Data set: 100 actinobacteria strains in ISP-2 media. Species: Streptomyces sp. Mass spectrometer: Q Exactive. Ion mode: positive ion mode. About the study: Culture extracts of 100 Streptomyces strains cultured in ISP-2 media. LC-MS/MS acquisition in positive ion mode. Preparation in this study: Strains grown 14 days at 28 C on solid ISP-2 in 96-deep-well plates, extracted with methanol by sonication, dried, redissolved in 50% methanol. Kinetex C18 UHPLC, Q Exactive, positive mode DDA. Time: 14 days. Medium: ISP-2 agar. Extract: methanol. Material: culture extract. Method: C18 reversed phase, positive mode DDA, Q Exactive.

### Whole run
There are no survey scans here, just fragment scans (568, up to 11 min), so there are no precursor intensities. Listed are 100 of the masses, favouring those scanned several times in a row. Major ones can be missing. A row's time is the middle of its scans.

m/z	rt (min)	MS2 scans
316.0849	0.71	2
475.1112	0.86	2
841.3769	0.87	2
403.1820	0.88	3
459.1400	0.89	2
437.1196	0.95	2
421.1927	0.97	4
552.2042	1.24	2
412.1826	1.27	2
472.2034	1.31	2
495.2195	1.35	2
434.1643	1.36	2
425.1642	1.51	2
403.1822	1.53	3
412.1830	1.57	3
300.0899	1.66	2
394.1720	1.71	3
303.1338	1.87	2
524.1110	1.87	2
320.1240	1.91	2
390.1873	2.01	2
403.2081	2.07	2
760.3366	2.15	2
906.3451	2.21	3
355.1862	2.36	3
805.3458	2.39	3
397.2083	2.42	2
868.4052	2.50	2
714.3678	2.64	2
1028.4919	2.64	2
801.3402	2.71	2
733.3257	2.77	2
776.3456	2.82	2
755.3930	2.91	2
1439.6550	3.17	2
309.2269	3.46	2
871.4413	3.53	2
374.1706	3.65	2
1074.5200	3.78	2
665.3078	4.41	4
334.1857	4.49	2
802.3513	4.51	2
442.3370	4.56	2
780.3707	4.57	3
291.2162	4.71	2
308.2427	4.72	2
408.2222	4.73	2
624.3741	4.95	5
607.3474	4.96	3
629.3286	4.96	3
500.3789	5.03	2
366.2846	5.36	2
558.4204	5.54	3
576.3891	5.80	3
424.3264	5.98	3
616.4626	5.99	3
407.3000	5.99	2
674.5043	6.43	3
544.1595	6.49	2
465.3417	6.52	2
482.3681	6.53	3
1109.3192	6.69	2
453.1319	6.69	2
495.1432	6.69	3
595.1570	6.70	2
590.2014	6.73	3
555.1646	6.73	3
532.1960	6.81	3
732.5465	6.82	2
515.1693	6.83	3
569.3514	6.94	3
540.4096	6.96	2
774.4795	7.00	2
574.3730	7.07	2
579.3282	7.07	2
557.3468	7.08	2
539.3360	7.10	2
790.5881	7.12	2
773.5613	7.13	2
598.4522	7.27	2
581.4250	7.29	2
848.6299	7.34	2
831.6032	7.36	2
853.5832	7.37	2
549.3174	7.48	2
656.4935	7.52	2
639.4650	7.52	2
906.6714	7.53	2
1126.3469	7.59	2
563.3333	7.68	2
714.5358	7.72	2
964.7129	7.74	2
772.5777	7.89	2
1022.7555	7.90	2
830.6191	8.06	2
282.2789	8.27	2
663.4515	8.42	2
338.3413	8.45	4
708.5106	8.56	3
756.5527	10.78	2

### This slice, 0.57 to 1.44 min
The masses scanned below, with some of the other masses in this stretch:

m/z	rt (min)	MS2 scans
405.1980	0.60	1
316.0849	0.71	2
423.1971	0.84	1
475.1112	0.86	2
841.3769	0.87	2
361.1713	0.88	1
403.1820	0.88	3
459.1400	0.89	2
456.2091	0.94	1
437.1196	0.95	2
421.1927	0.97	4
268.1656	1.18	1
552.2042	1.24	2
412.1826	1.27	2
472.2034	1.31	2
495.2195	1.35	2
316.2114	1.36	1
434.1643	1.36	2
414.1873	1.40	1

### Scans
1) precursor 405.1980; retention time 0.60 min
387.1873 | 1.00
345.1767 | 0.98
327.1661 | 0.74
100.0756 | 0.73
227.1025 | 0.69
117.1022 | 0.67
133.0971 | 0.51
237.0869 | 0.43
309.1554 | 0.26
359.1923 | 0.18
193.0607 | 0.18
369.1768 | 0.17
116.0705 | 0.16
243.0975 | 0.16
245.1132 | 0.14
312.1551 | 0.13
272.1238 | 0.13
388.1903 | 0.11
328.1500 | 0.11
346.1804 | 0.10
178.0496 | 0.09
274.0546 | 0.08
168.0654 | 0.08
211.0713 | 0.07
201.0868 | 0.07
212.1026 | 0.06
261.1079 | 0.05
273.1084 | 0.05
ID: Likely formula C16H28N4O8 ([M+H]+, ion C16H29N4O8+). Class: Fatty Acyls.
Candidates for C16H28N4O8 [M+H]+, with the chance of each:
  CC(=O)NCCCNC(=O)CC(O)(CC(=O)NCCCN(O)C(C)=O)C(=O)O (0.47)
  other (0.53)
Peak formulas, by exact mass:
  m/z 100.0756 C5H10NO+
  m/z 116.0705 C5H10NO2+
  m/z 117.1022 C5H13N2O+
  m/z 133.0971 C5H13N2O2+
  m/z 168.0654 C8H10NO3+
  m/z 178.0496 C9H8NO3+
  m/z 193.0607 C9H9N2O3+
  m/z 201.0868 C8H13N2O4+
  m/z 211.0713 C9H11N2O4+
  m/z 212.1026 C9H14N3O3+
  m/z 227.1025 C10H15N2O4+
  m/z 243.0975 C10H15N2O5+
  m/z 245.1132 C10H17N2O5+
  m/z 261.1079 C10H17N2O6+
  m/z 272.1238 C11H18N3O5+
  m/z 273.1084 C11H17N2O6+
  m/z 312.1551 C14H22N3O5+ (loss of C2H7NO3)
  m/z 327.1661 C14H23N4O5+ (loss of C2H6O3)
  m/z 328.1500 C14H22N3O6+ (loss of C2H7NO2)
  m/z 345.1767 C14H25N4O6+ (loss of C2H4O2)
  m/z 359.1923 C15H27N4O6+ (loss of CH2O2)
  m/z 369.1768 C16H25N4O6+ (loss of 2 H2O)
  m/z 387.1873 C16H27N4O7+ (loss of H2O)

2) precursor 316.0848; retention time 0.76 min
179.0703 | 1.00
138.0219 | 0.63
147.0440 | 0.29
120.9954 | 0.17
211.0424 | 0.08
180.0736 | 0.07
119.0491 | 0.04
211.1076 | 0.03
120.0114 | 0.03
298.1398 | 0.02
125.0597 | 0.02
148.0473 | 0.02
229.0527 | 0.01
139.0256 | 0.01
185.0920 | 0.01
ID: Likely formula C13H17NO6S ([M+H]+, ion C13H18NO6S+).
Peak formulas, by exact mass:
  m/z 119.0491 C8H7O+
  m/z 120.9954 C3H5O3S+
  m/z 138.0219 C3H8NO3S+
  m/z 147.0440 C9H7O2+
  m/z 179.0703 C10H11O3+
  m/z 211.0424 C10H11O3S+

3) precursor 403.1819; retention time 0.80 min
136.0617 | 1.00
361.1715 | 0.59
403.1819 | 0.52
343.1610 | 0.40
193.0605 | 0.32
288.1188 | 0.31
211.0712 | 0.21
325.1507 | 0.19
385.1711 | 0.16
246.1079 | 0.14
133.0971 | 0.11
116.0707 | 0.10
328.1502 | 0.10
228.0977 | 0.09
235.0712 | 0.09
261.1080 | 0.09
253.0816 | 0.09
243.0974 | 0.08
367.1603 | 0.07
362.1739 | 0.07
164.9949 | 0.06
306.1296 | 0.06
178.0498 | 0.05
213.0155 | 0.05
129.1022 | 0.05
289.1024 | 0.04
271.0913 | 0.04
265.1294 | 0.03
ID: Likely formula C16H26N4O8 ([M+H]+, ion C16H27N4O8+).
Peak formulas, by exact mass:
  m/z 116.0707 C5H10NO2+
  m/z 129.1022 C6H13N2O+
  m/z 133.0971 C5H13N2O2+
  m/z 178.0498 C9H8NO3+
  m/z 193.0605 C9H9N2O3+
  m/z 211.0712 C9H11N2O4+
  m/z 228.0977 C9H14N3O4+
  m/z 243.0974 C10H15N2O5+
  m/z 246.1079 C9H16N3O5+
  m/z 253.0816 C11H13N2O5+
  m/z 261.1080 C10H17N2O6+
  m/z 271.0913 C11H15N2O6+
  m/z 288.1188 C11H18N3O6+
  m/z 289.1024 C11H17N2O7+
  m/z 306.1296 C11H20N3O7+ (loss of C5H7NO)
  m/z 325.1507 C14H21N4O5+ (loss of C2H6O3)
  m/z 328.1502 C14H22N3O6+ (loss of C2H5NO2)
  m/z 343.1610 C14H23N4O6+ (loss of C2H4O2)
  m/z 361.1715 C14H25N4O7+ (loss of C2H2O)
  m/z 367.1603 C16H23N4O6+ (loss of 2 H2O)
  m/z 385.1711 C16H25N4O7+ (loss of H2O)
  m/z 403.1819 C16H27N4O8+ precursor

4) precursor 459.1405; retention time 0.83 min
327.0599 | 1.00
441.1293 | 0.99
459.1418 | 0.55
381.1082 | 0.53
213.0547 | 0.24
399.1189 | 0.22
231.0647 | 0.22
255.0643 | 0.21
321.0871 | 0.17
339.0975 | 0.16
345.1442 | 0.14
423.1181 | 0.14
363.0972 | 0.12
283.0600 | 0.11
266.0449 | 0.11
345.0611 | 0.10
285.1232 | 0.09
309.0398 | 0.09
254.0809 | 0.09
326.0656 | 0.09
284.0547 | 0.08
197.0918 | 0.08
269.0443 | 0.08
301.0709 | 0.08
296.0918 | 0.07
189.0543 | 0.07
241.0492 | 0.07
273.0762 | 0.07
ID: Best ion formula, uncertain: C22H23N2O9+.
Peak formulas, by exact mass:
  m/z 189.0543 C11H9O3+
  m/z 197.0918 C9H13N2O3+
  m/z 213.0547 C13H9O3+
  m/z 231.0647 C13H11O4+
  m/z 241.0492 C14H9O4+
  m/z 254.0809 C15H12NO3+
  m/z 255.0643 C15H11O4+
  m/z 266.0449 C15H8NO4+
  m/z 269.0443 C15H9O5+
  m/z 273.0762 C15H13O5+
  m/z 283.0600 C16H11O5+
  m/z 284.0547 C15H10NO5+
  m/z 285.1232 C16H17N2O3+
  m/z 296.0918 C17H14NO4+
  m/z 301.0709 C16H13O6+
  m/z 309.0398 C17H9O6+
  m/z 321.0871 C18H13N2O4+
  m/z 326.0656 C17H12NO6+
  m/z 327.0599 C16H11N2O6+
  m/z 339.0975 C18H15N2O5+
  m/z 345.0611 C17H13O8+
  m/z 345.1442 C18H21N2O5+
  m/z 363.0972 C20H15N2O5+
  m/z 381.1082 C20H17N2O6+ (loss of C2H6O3)
  m/z 399.1189 C20H19N2O7+ (loss of C2H4O2)
  m/z 423.1181 C22H19N2O7+ (loss of 2 H2O)
  m/z 441.1293 C22H21N2O8+ (loss of H2O)
  m/z 459.1418 C22H23N2O9+ precursor

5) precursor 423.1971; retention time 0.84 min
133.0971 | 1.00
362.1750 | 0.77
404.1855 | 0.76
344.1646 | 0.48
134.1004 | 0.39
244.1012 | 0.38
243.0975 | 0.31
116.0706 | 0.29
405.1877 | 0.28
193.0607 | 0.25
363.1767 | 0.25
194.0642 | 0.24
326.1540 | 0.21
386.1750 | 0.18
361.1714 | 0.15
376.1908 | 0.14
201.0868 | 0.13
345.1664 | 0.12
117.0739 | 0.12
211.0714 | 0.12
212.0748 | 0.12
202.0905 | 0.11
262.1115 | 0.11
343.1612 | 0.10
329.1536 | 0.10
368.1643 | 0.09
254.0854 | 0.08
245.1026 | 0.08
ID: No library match. Formula: undetermined. Fragments with one fitting formula: 133.0971 C5H13N2O2+, 116.0706 C5H10NO2+.

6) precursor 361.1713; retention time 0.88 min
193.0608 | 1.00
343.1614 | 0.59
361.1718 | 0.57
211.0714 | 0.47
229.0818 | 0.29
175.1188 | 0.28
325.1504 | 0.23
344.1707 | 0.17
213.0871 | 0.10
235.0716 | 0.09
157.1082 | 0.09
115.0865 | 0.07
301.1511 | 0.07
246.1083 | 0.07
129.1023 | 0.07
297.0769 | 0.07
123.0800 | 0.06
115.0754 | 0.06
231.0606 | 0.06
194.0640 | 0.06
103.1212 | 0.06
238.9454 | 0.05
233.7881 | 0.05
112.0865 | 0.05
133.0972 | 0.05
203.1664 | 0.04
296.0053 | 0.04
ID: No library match. Formula: undetermined. Losses from the precursor: H2O to 343.1614, 2 H2O to 325.1504. Fragments with one fitting formula: 157.1082 C6H13N4O+, 129.1023 C6H13N2O+, 115.0865 C5H11N2O+, 115.0754 C6H11O2+.

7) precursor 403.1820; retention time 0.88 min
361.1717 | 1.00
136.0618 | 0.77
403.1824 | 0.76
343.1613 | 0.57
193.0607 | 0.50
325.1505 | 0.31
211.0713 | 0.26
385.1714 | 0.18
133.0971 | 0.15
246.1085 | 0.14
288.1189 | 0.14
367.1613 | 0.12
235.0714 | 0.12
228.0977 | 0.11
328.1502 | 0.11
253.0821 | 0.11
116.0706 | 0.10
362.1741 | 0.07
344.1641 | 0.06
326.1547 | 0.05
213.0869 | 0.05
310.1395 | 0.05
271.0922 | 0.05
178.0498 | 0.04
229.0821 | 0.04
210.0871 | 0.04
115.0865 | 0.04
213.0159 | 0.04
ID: Likely formula C16H26N4O8 ([M+H]+, ion C16H27N4O8+).
Peak formulas, by exact mass:
  m/z 115.0865 C5H11N2O+
  m/z 116.0706 C5H10NO2+
  m/z 133.0971 C5H13N2O2+
  m/z 178.0498 C9H8NO3+
  m/z 193.0607 C9H9N2O3+
  m/z 210.0871 C9H12N3O3+
  m/z 211.0713 C9H11N2O4+
  m/z 213.0869 C9H13N2O4+
  m/z 228.0977 C9H14N3O4+
  m/z 229.0821 C9H13N2O5+
  m/z 246.1085 C9H16N3O5+
  m/z 253.0821 C11H13N2O5+
  m/z 271.0922 C11H15N2O6+
  m/z 288.1189 C11H18N3O6+
  m/z 310.1395 C14H20N3O5+ (loss of C2H7NO3)
  m/z 325.1505 C14H21N4O5+ (loss of C2H6O3)
  m/z 328.1502 C14H22N3O6+ (loss of C2H5NO2)
  m/z 343.1613 C14H23N4O6+ (loss of C2H4O2)
  m/z 361.1717 C14H25N4O7+ (loss of C2H2O)
  m/z 367.1613 C16H23N4O6+ (loss of 2 H2O)
  m/z 385.1714 C16H25N4O7+ (loss of H2O)
  m/z 403.1824 C16H27N4O8+ precursor

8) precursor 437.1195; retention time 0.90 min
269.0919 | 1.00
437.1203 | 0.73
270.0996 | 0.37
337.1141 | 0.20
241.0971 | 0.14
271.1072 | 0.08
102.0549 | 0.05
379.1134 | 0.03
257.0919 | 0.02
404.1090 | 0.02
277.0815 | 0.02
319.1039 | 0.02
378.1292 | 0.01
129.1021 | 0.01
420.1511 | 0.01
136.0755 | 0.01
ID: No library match. Tentative formulas, best first: C19H21N2O10+, score 0.73; C20H25N2O5S2+, score 0.24. If right, neutral C19H20N2O10, [M+H]+. Under C19H21N2O10+: assigned ions: 271.1072 C15H15N2O3+, 269.0919 C15H13N2O3+, 241.0971 C14H13N2O2+, 102.0549 C4H8NO2+.

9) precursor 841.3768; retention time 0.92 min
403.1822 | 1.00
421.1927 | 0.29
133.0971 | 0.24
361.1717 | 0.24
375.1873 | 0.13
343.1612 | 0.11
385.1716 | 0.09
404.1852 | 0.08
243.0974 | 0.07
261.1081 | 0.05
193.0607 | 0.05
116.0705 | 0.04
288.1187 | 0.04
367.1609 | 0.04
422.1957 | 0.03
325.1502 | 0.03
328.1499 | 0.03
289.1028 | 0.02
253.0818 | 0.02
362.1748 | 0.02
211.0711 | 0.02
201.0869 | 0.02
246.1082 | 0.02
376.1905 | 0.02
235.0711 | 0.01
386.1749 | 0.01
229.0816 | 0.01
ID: The ion is C32H57N8O18+. Class: Fatty Acyls.
Peak formulas, by exact mass:
  m/z 116.0705 C5H10NO2+
  m/z 133.0971 C5H13N2O2+
  m/z 193.0607 C9H9N2O3+
  m/z 243.0974 C10H15N2O5+

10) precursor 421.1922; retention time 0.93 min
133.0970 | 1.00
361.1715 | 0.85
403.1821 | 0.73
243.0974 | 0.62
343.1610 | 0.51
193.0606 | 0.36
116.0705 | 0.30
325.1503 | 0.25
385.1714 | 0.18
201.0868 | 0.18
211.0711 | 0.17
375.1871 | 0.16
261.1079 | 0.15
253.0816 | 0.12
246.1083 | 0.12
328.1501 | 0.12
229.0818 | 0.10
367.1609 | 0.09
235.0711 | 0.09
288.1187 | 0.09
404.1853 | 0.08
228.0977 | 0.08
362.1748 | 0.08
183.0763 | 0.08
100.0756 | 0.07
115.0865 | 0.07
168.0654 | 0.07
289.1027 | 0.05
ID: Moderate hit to Schizokinen, CC(=O)N(O)CCCNC(=O)CC(O)(CC(=O)NCCCN(O)C(C)=O)C(=O)O; C16H28N4O9 as [M+H]+. The formula is firmer than the structure.
Peak formulas, by exact mass:
  m/z 100.0756 C5H10NO+
  m/z 115.0865 C5H11N2O+
  m/z 116.0705 C5H10NO2+
  m/z 133.0970 C5H13N2O2+
  m/z 168.0654 C8H10NO3+
  m/z 183.0763 C8H11N2O3+
  m/z 193.0606 C9H9N2O3+
  m/z 201.0868 C8H13N2O4+
  m/z 211.0711 C9H11N2O4+
  m/z 228.0977 C9H14N3O4+
  m/z 229.0818 C9H13N2O5+
  m/z 243.0974 C10H15N2O5+
  m/z 246.1083 C9H16N3O5+
  m/z 261.1079 C10H17N2O6+
  m/z 289.1027 C11H17N2O7+
  m/z 328.1501 C14H22N3O6+ (loss of C2H7NO3)
  m/z 343.1610 C14H23N4O6+ (loss of C2H6O3)
  m/z 361.1715 C14H25N4O7+ (loss of C2H4O2)
  m/z 403.1821 C16H27N4O8+ (loss of H2O)

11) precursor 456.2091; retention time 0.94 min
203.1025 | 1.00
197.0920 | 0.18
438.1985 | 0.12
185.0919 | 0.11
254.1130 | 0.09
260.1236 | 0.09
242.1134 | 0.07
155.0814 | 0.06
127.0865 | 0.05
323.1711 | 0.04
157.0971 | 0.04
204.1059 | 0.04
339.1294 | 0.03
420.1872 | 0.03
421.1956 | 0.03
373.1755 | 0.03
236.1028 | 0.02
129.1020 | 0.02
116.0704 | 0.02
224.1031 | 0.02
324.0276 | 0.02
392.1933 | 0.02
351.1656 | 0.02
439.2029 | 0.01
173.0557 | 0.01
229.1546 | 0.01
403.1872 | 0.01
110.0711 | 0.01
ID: Likely formula C19H29N5O8 ([M+H]+, ion C19H30N5O8+).
Peak formulas, by exact mass:
  m/z 127.0865 C6H11N2O+
  m/z 155.0814 C7H11N2O2+
  m/z 185.0919 C8H13N2O3+
  m/z 197.0920 C9H13N2O3+
  m/z 203.1025 C8H15N2O4+
  m/z 242.1134 C10H16N3O4+
  m/z 254.1130 C11H16N3O4+
  m/z 260.1236 C10H18N3O5+
  m/z 438.1985 C19H28N5O7+ (loss of H2O)

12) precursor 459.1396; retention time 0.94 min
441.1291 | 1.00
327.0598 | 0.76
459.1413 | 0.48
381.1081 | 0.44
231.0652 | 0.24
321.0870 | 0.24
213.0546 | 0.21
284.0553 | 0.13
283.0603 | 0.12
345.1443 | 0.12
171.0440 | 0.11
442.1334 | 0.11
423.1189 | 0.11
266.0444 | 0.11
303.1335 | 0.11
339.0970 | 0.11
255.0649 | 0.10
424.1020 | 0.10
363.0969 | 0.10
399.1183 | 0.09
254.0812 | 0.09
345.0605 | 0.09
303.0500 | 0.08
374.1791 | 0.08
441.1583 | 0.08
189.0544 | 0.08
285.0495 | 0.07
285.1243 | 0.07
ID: Best ion formula, uncertain: C22H23N2O9+.
Peak formulas, by exact mass:
  m/z 171.0440 C11H7O2+
  m/z 189.0544 C11H9O3+
  m/z 213.0546 C13H9O3+
  m/z 231.0652 C13H11O4+
  m/z 254.0812 C15H12NO3+
  m/z 255.0649 C15H11O4+
  m/z 266.0444 C15H8NO4+
  m/z 283.0603 C16H11O5+
  m/z 284.0553 C15H10NO5+
  m/z 285.0495 C14H9N2O5+
  m/z 285.1243 C16H17N2O3+
  m/z 303.0500 C15H11O7+
  m/z 303.1335 C16H19N2O4+
  m/z 321.0870 C18H13N2O4+
  m/z 327.0598 C16H11N2O6+
  m/z 339.0970 C18H15N2O5+
  m/z 345.0605 C17H13O8+
  m/z 345.1443 C18H21N2O5+
  m/z 363.0969 C20H15N2O5+
  m/z 381.1081 C20H17N2O6+ (loss of C2H6O3)
  m/z 399.1183 C20H19N2O7+ (loss of C2H4O2)
  m/z 423.1189 C22H19N2O7+ (loss of 2 H2O)
  m/z 424.1020 C22H18NO8+ (loss of H2O + NH3)
  m/z 441.1291 C22H21N2O8+ (loss of H2O)
  m/z 459.1413 C22H23N2O9+ precursor

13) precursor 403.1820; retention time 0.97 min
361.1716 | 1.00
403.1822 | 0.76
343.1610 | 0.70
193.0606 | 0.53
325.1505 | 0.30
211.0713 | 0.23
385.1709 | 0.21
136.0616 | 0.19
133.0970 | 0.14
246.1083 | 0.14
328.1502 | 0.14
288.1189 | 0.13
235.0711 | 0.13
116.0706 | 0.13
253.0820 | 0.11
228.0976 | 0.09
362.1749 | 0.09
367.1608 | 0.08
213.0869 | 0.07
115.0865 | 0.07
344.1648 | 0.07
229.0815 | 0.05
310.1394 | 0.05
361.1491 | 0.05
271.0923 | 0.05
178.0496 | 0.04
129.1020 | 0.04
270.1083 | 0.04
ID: Likely formula C16H26N4O8 ([M+H]+, ion C16H27N4O8+).
Peak formulas, by exact mass:
  m/z 115.0865 C5H11N2O+
  m/z 116.0706 C5H10NO2+
  m/z 129.1020 C6H13N2O+
  m/z 133.0970 C5H13N2O2+
  m/z 178.0496 C9H8NO3+
  m/z 193.0606 C9H9N2O3+
  m/z 211.0713 C9H11N2O4+
  m/z 213.0869 C9H13N2O4+
  m/z 228.0976 C9H14N3O4+
  m/z 229.0815 C9H13N2O5+
  m/z 246.1083 C9H16N3O5+
  m/z 253.0820 C11H13N2O5+
  m/z 271.0923 C11H15N2O6+
  m/z 288.1189 C11H18N3O6+
  m/z 310.1394 C14H20N3O5+ (loss of C2H7NO3)
  m/z 325.1505 C14H21N4O5+ (loss of C2H6O3)
  m/z 328.1502 C14H22N3O6+ (loss of C2H5NO2)
  m/z 343.1610 C14H23N4O6+ (loss of C2H4O2)
  m/z 361.1716 C14H25N4O7+ (loss of C2H2O)
  m/z 367.1608 C16H23N4O6+ (loss of 2 H2O)
  m/z 385.1709 C16H25N4O7+ (loss of H2O)
  m/z 403.1822 C16H27N4O8+ precursor

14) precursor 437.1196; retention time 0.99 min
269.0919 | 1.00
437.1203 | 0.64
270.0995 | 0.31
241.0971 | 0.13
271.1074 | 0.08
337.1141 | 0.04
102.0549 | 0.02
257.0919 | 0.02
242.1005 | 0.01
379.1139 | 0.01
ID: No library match. Tentative formulas, best first: C19H21N2O10+, score 0.69; C20H25N2O5S2+, score 0.08. If right, neutral C19H20N2O10, [M+H]+. Under C19H21N2O10+: fragment formulas: 271.1074 C15H15N2O3+, 269.0919 C15H13N2O3+, 241.0971 C14H13N2O2+.

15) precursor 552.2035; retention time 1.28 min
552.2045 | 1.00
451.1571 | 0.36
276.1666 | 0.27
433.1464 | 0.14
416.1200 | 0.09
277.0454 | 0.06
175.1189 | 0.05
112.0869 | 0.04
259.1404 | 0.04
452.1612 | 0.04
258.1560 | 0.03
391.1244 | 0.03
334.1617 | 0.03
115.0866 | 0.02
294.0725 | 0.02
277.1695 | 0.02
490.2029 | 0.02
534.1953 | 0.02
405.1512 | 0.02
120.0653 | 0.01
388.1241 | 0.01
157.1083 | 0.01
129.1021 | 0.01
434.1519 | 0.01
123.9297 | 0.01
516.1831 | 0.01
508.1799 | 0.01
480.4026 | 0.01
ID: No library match. Tentative formulas, best first: C21H34N3O14+, score 0.14. Fragments with one fitting formula: 115.0866 C5H11N2O+.

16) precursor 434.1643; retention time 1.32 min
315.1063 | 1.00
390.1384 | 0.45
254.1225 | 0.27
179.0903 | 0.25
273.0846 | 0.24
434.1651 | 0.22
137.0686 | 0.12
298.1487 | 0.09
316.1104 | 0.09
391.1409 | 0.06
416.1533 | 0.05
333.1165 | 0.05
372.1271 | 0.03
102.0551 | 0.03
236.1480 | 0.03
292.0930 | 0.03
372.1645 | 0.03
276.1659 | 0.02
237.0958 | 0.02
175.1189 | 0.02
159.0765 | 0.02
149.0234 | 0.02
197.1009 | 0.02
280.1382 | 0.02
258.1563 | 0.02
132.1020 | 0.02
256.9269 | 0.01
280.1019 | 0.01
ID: Likely formula C17H25N5O7 ([M+Na]+, ion C17H25N5NaO7+). Class: Carboxylic acids and derivatives. This ion alone may not settle the call.
Peak formulas, by exact mass:
  m/z 137.0686 C5H10N2NaO+
  m/z 179.0903 C6H12N4NaO+
  m/z 273.0846 C12H14N2NaO4+
  m/z 298.1487 C10H21N5NaO4+
  m/z 315.1063 C13H16N4NaO4+
  m/z 333.1165 C13H18N4NaO5+
  m/z 390.1384 C15H21N5NaO6+ (loss of C2H4O)
  m/z 416.1533 C17H23N5NaO6+ (loss of H2O)
  m/z 434.1651 C17H25N5NaO7+ precursor

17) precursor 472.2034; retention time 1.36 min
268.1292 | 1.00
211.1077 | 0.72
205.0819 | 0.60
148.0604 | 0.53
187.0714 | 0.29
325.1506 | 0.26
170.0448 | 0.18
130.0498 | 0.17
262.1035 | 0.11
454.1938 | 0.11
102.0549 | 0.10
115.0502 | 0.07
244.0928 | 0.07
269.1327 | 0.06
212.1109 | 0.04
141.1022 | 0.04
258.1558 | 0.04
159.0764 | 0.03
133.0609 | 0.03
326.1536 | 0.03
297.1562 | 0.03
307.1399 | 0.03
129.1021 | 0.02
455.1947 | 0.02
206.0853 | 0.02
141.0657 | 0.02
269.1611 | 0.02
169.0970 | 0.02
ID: Likely formula C19H29N5O9 ([M+H]+, ion C19H30N5O9+). Class: Polypeptides.
Peak formulas, by exact mass:
  m/z 102.0549 C4H8NO2+
  m/z 115.0502 C4H7N2O2+
  m/z 130.0498 C5H8NO3+
  m/z 148.0604 C5H10NO4+
  m/z 170.0448 C7H8NO4+
  m/z 187.0714 C7H11N2O4+
  m/z 205.0819 C7H13N2O5+
  m/z 211.1077 C10H15N2O3+
  m/z 244.0928 C9H14N3O5+
  m/z 262.1035 C9H16N3O6+
  m/z 268.1292 C12H18N3O4+
  m/z 454.1938 C19H28N5O8+ (loss of H2O)

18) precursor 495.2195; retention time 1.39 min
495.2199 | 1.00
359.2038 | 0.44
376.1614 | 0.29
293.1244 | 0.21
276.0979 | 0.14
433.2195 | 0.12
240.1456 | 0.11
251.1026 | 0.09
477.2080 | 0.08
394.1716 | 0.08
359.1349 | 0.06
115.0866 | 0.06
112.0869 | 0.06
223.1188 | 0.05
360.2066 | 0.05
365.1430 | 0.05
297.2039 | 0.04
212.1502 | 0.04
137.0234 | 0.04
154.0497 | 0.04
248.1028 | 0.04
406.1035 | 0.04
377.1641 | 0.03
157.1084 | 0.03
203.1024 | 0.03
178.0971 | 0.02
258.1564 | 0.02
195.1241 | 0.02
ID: Likely formula C21H30N6O8 ([M+H]+, ion C21H31N6O8+). Class: Carboxylic acids and derivatives.
Peak formulas, by exact mass:
  m/z 112.0869 C5H10N3+
  m/z 115.0866 C5H11N2O+
  m/z 137.0234 C7H5O3+
  m/z 154.0497 C7H8NO3+
  m/z 157.1084 C6H13N4O+
  m/z 178.0971 C9H12N3O+
  m/z 195.1241 C9H15N4O+
  m/z 203.1024 C8H15N2O4+
  m/z 212.1502 C9H18N5O+
  m/z 240.1456 C10H18N5O2+
  m/z 248.1028 C12H14N3O3+
  m/z 258.1564 C10H20N5O3+
  m/z 276.0979 C13H14N3O4+
  m/z 297.2039 C13H25N6O2+
  m/z 359.1349 C17H19N4O5+
  m/z 359.2038 C14H27N6O5+
  m/z 365.1430 C11H21N6O8+
  m/z 376.1614 C17H22N5O5+
  m/z 394.1716 C17H24N5O6+
  m/z 433.2195 C20H29N6O5+ (loss of CH2O3)
  m/z 477.2080 C21H29N6O7+ (loss of H2O)
  m/z 495.2199 C21H31N6O8+ precursor

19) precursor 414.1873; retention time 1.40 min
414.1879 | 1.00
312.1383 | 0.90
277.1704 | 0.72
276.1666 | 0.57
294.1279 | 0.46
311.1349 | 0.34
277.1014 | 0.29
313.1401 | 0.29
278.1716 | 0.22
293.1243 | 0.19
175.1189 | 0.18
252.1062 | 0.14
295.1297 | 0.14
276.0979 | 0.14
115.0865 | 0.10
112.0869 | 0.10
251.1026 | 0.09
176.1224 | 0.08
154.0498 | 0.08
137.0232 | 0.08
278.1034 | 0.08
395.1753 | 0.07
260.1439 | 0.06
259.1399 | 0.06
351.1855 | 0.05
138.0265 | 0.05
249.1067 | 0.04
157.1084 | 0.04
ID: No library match. Tentative formulas, best first: C19H32N3O3S2+, score 0.19. Fragments with one fitting formula: 115.0865 C5H11N2O+, 112.0869 C5H10N3+.

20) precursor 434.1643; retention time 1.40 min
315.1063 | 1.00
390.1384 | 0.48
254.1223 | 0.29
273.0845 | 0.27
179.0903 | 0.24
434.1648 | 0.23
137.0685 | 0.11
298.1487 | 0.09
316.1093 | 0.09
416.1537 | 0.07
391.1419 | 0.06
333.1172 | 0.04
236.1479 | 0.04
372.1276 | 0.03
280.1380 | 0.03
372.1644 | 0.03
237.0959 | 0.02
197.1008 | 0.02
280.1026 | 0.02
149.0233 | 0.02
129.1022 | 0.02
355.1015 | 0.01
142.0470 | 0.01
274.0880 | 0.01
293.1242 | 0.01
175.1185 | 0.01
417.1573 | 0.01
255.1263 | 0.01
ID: Likely formula C17H25N5O7 ([M+Na]+, ion C17H25N5NaO7+). This ion alone may not settle the call.
Peak formulas, by exact mass:
  m/z 137.0685 C5H10N2NaO+
  m/z 179.0903 C6H12N4NaO+
  m/z 236.1479 C9H19N5NaO+
  m/z 298.1487 C10H21N5NaO4+
  m/z 315.1063 C13H16N4NaO4+
  m/z 333.1172 C13H18N4NaO5+
  m/z 390.1384 C15H21N5NaO6+ (loss of C2H4O)
  m/z 416.1537 C17H23N5NaO6+ (loss of H2O)
  m/z 434.1648 C17H25N5NaO7+ precursor

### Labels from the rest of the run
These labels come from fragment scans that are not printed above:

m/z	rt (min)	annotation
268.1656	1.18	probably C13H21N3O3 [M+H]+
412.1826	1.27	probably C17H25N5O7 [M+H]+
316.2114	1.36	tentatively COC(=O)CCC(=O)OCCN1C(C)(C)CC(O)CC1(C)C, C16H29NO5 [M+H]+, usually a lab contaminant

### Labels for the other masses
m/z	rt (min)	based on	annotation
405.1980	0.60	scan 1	probably C16H28N4O8 [M+H]+
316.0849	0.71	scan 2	probably C13H17NO6S [M+H]+
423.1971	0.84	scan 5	not assigned
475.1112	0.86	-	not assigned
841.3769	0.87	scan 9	C32H57N8O18+
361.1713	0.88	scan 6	not assigned
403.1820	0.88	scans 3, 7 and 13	probably C16H26N4O8 [M+H]+
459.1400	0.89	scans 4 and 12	tentatively C22H23N2O9+
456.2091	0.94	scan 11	probably C19H29N5O8 [M+H]+
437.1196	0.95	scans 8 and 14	not assigned
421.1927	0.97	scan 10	tentatively Schizokinen or an isomer, C16H28N4O9 [M+H]+
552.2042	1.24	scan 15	not assigned
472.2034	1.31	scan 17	probably C19H29N5O9 [M+H]+
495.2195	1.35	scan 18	probably C21H30N6O8 [M+H]+
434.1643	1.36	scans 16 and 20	probably C17H25N5O7 [M+Na]+
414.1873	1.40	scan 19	not assigned